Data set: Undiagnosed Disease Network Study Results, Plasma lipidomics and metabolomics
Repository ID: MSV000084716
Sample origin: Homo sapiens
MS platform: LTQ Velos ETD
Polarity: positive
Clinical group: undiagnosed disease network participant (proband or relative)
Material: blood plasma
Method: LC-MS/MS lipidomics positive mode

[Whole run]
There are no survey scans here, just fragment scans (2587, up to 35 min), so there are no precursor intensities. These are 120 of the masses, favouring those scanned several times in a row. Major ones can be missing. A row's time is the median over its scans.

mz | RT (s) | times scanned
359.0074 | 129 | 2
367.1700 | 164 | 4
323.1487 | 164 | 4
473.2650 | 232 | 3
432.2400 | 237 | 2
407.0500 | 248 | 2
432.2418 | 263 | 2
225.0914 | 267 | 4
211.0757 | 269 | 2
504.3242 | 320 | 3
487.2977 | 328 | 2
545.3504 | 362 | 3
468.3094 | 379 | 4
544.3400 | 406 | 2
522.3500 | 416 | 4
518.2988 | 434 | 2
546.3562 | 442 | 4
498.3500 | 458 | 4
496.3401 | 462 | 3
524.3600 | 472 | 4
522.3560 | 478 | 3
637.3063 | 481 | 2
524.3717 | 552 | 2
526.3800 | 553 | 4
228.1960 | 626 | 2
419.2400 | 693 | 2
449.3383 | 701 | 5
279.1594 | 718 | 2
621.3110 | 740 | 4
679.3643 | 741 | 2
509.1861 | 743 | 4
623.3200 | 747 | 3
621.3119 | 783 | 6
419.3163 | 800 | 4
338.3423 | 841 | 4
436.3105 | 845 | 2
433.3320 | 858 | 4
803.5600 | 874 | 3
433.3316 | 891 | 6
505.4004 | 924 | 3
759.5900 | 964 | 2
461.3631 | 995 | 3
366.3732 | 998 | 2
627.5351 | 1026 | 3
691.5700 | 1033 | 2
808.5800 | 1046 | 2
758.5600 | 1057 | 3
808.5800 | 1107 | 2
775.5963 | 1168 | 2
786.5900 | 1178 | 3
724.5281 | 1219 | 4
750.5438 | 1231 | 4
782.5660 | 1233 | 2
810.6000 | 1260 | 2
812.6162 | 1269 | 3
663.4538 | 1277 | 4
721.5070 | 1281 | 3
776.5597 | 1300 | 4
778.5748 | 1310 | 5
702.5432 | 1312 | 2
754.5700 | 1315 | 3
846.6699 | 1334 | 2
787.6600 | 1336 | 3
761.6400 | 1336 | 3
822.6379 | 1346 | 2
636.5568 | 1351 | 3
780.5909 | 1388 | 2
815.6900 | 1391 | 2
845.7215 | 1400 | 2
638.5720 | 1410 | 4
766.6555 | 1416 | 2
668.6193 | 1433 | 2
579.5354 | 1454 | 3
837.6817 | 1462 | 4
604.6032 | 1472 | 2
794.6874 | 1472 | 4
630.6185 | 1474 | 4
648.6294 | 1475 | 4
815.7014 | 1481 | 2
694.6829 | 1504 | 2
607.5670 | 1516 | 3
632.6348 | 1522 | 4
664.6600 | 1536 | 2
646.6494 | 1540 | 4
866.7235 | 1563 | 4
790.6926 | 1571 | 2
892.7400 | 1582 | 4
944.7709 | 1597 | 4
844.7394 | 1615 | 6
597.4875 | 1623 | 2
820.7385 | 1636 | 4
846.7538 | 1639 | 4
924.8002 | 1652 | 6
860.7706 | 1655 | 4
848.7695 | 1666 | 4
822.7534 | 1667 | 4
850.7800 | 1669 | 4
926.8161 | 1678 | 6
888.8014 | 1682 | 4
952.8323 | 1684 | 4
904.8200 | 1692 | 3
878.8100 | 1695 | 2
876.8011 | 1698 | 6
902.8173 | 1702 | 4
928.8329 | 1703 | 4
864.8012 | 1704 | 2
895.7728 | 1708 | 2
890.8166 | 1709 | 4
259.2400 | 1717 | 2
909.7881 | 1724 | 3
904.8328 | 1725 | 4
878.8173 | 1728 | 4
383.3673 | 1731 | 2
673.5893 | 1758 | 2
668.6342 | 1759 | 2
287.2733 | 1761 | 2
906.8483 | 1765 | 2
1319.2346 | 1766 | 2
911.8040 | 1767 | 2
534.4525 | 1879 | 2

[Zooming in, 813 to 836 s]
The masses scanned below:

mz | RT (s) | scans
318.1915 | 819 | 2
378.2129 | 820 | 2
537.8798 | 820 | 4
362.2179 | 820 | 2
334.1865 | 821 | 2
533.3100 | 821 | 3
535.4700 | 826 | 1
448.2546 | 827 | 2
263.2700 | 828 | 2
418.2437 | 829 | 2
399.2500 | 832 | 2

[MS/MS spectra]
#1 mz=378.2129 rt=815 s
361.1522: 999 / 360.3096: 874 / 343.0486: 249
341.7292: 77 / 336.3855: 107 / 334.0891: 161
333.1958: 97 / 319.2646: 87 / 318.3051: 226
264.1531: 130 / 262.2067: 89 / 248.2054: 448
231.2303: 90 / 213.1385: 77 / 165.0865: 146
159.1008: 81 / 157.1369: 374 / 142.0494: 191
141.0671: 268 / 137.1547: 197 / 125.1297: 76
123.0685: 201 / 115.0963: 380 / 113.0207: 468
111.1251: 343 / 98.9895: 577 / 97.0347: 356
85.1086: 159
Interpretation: Ion formula probably C17H32NO8+. This scan alone may not settle the call.

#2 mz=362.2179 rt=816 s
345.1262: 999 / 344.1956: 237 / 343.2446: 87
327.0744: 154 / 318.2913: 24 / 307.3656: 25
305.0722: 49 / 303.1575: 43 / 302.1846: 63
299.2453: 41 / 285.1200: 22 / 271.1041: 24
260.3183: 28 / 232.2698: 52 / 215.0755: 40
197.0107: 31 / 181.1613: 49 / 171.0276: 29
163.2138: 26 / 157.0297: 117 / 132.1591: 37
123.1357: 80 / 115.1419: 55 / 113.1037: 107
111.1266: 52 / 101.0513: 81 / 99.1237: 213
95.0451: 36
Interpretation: The ion is C17H32NO7+. This scan alone may not settle the call.

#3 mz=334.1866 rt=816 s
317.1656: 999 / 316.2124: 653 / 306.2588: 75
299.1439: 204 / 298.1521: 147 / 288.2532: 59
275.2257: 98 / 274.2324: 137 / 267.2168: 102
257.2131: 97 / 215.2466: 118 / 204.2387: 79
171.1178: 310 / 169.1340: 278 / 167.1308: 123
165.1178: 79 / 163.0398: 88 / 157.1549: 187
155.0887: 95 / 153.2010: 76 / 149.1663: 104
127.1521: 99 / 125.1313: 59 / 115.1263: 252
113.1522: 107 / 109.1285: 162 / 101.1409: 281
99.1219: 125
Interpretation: Ion formula probably C15H28NO7+. This scan alone may not settle the call.

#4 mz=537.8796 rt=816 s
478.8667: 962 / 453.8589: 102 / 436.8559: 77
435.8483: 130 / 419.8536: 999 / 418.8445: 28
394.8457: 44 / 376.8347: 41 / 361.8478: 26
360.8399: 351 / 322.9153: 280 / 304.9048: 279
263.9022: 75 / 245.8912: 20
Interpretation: Reads as inorganic or metal-containing ion.

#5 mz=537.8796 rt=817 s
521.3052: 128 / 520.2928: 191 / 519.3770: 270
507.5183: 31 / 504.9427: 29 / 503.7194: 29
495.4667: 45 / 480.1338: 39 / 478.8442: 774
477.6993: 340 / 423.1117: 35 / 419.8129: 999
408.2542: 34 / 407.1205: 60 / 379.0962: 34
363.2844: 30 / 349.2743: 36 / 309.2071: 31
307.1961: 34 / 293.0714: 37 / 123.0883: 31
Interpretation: Reads as inorganic or metal-containing ion. This scan alone may not settle the call.

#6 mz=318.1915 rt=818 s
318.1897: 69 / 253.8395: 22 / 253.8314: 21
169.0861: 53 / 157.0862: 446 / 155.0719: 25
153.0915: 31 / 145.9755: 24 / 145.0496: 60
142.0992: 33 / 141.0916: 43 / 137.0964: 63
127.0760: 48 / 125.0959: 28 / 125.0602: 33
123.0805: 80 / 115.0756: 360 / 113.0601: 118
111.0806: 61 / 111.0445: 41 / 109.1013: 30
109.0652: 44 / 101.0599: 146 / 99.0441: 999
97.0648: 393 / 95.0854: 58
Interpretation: C15H28NO6+; most likely C15H24O6 as [M+NH4]+. No structure assigned.
Possible structures for C15H24O6 [M+NH4]+ (probability): CC=COC1C(C2COC(C)(C)O2)OC2OC(C)(C)OC21 (11%); none of these (89%)
Assigned peaks: 318.1897: C15H28NO6+ precursor; 169.0861: C9H13O3+; 157.0862: C8H13O3+; 145.0496: C6H9O4+; 141.0916: C8H13O2+; 137.0964: C9H13O+; 127.0760: C7H11O2+; 123.0805: C8H11O+; 115.0756: C6H11O2+; 113.0601: C6H9O2+; 111.0806: C7H11O+; 111.0445: C6H7O2+; 109.0652: C7H9O+; 101.0599: C5H9O2+; 99.0441: C5H7O2+; 97.0648: C6H9O+; 95.0854: C7H11+

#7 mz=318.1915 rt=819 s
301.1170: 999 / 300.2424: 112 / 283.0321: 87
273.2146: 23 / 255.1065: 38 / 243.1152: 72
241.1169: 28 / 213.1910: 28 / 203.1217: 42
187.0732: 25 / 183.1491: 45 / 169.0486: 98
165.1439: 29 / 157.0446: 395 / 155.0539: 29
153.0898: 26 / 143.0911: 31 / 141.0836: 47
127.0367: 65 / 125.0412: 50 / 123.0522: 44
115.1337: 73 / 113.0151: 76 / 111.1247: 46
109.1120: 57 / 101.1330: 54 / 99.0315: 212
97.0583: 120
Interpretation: The ion is C15H28NO6+. This scan alone may not settle the call. Much of the strong signal is not assigned to this ion.

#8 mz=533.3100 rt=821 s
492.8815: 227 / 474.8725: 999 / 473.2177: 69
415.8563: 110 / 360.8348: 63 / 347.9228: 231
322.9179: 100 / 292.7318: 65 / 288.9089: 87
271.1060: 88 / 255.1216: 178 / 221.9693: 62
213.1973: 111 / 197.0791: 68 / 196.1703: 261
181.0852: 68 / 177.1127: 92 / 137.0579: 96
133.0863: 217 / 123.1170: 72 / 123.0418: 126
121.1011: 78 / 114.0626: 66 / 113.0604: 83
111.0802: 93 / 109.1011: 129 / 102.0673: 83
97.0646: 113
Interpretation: Fragments with one fitting formula: 133.0863 C6H13O3+, 123.1170 C9H15+, 121.1011 C9H13+, 113.0604 C6H9O2+, 109.1011 C8H13+, 97.0646 C6H9O+.

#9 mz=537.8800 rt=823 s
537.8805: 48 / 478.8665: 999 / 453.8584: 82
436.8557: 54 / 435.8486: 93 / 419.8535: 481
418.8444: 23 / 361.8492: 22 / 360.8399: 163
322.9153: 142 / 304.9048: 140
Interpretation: Reads as inorganic or metal-containing ion.

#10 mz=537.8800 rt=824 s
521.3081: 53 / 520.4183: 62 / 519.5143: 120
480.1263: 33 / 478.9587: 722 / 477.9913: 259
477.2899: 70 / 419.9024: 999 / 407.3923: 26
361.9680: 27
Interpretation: Reads as inorganic or metal-containing ion. This scan alone may not settle the call.

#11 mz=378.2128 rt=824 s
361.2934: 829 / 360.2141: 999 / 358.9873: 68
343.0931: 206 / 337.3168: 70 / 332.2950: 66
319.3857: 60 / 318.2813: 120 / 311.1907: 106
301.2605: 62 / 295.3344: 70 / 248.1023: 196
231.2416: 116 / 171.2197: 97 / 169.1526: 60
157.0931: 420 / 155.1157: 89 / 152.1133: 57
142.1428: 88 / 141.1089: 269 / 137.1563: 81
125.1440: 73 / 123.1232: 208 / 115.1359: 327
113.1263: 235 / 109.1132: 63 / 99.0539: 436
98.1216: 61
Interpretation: Ion formula probably C17H32NO8+. This scan alone may not settle the call.

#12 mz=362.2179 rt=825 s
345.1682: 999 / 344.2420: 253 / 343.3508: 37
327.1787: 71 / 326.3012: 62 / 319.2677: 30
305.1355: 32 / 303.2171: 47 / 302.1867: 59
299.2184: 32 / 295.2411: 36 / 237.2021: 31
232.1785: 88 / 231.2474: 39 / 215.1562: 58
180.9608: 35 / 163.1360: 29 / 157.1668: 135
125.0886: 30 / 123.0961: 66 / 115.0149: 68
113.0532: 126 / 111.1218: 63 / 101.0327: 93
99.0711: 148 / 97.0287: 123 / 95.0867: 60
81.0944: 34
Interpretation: The ion is C17H32NO7+. This scan alone may not settle the call.

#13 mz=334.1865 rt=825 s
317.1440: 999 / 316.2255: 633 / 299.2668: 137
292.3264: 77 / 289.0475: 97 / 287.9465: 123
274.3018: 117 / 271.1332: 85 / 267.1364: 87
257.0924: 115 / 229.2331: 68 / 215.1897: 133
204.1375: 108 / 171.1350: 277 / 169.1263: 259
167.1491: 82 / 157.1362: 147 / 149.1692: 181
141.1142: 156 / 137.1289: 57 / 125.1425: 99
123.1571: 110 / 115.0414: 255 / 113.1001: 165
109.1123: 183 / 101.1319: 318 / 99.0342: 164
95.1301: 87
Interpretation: The ion is C15H28NO7+. This scan alone may not settle the call.

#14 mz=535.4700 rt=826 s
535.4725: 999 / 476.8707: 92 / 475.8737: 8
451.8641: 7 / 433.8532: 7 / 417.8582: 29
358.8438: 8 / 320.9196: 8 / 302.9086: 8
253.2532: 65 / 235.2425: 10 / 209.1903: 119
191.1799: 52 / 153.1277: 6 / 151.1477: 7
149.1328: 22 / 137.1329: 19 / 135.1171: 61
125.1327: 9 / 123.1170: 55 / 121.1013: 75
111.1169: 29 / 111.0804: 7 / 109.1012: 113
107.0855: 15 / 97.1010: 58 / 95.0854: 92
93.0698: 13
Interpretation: Ion formula probably C34H63O4+.
Assigned peaks: 535.4725: C34H63O4+ precursor; 253.2532: C17H33O+; 235.2425: C17H31+; 209.1903: C14H25O+; 191.1799: C14H23+; 153.1277: C10H17O+; 151.1477: C11H19+; 149.1328: C11H17+; 137.1329: C10H17+; 135.1171: C10H15+; 125.1327: C9H17+; 123.1170: C9H15+; 121.1013: C9H13+; 111.1169: C8H15+; 111.0804: C7H11O+; 109.1012: C8H13+; 107.0855: C8H11+; 97.1010: C7H13+; 95.0854: C7H11+; 93.0698: C7H9+

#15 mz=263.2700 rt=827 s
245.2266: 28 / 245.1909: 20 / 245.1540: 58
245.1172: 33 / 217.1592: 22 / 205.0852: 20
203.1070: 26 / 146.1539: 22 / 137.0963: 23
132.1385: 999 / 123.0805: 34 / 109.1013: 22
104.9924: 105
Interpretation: Ion formula probably C14H35N2O2+.
Assigned peaks: 132.1385: C7H18NO+

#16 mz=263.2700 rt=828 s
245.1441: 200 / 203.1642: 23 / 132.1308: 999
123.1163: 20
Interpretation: Ion formula probably C14H35N2O2+. This scan alone may not settle the call. Much of the strong signal is not assigned to this ion.

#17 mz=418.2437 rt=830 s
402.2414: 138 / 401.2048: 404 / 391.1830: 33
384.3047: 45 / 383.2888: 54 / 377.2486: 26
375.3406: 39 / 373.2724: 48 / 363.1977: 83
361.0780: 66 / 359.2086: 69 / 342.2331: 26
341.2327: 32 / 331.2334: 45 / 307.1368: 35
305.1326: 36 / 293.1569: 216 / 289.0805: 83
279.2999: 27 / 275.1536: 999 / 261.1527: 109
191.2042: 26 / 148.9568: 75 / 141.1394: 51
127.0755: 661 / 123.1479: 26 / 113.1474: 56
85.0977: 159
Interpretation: Fragments with one fitting formula: 141.1394 C8H17N2+, 127.0755 C7H11O2+.

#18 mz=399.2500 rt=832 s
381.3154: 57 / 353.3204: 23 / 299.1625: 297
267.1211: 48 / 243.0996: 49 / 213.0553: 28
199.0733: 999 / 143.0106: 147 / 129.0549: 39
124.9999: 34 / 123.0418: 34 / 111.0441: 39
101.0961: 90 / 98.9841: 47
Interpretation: Tentative: Tri(butoxyethyl)phosphate (C18H39O7P, [M+H]+), O(CCOCCCC)P(=O)(OCCOCCCC)OCCOCCCC, or a close isomer.
Assigned peaks: 299.1625: C12H28O6P+; 243.0996: C8H20O6P+; 199.0733: C6H16O5P+; 143.0106: C2H8O5P+; 124.9999: C2H6O4P+; 101.0961: C6H13O+; 98.9841: H4O4P+

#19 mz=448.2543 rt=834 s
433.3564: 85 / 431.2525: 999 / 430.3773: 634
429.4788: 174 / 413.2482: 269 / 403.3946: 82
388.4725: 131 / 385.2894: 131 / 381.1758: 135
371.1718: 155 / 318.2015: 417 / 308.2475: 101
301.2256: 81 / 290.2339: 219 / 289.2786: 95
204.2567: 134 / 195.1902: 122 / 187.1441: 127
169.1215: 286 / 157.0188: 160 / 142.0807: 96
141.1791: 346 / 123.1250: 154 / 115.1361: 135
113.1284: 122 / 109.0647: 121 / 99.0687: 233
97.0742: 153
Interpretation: Ion formula probably C21H38NO9+.

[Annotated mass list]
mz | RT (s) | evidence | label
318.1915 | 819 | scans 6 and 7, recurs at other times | probably C15H24O6 [M+NH4]+ (perhaps background, or a peak's tail)
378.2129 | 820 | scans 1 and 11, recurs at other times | tentatively C17H32NO8+ (perhaps background, or a peak's tail)
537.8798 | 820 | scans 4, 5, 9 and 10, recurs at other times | probably an inorganic or metal-containing ion (perhaps background, or a peak's tail)
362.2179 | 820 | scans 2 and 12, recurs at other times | probably C17H32NO7+ (perhaps background, or a peak's tail)
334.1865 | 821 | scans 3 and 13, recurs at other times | tentatively C15H28NO7+ (perhaps background, or a peak's tail)
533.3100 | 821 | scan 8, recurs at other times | unknown (perhaps background, or a peak's tail)
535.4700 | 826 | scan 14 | tentatively C34H63O4+
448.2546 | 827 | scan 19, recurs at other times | tentatively C21H38NO9+ (perhaps background, or a peak's tail)
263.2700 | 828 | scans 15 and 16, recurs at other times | tentatively C14H35N2O2+ (perhaps background, or a peak's tail)
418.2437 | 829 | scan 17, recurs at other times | unknown (perhaps background, or a peak's tail)
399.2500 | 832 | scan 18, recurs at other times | tentatively Tri(butoxyethyl)phosphate or an isomer, C18H39O7P [M+H]+, usually a lab contaminant (perhaps background, or a peak's tail)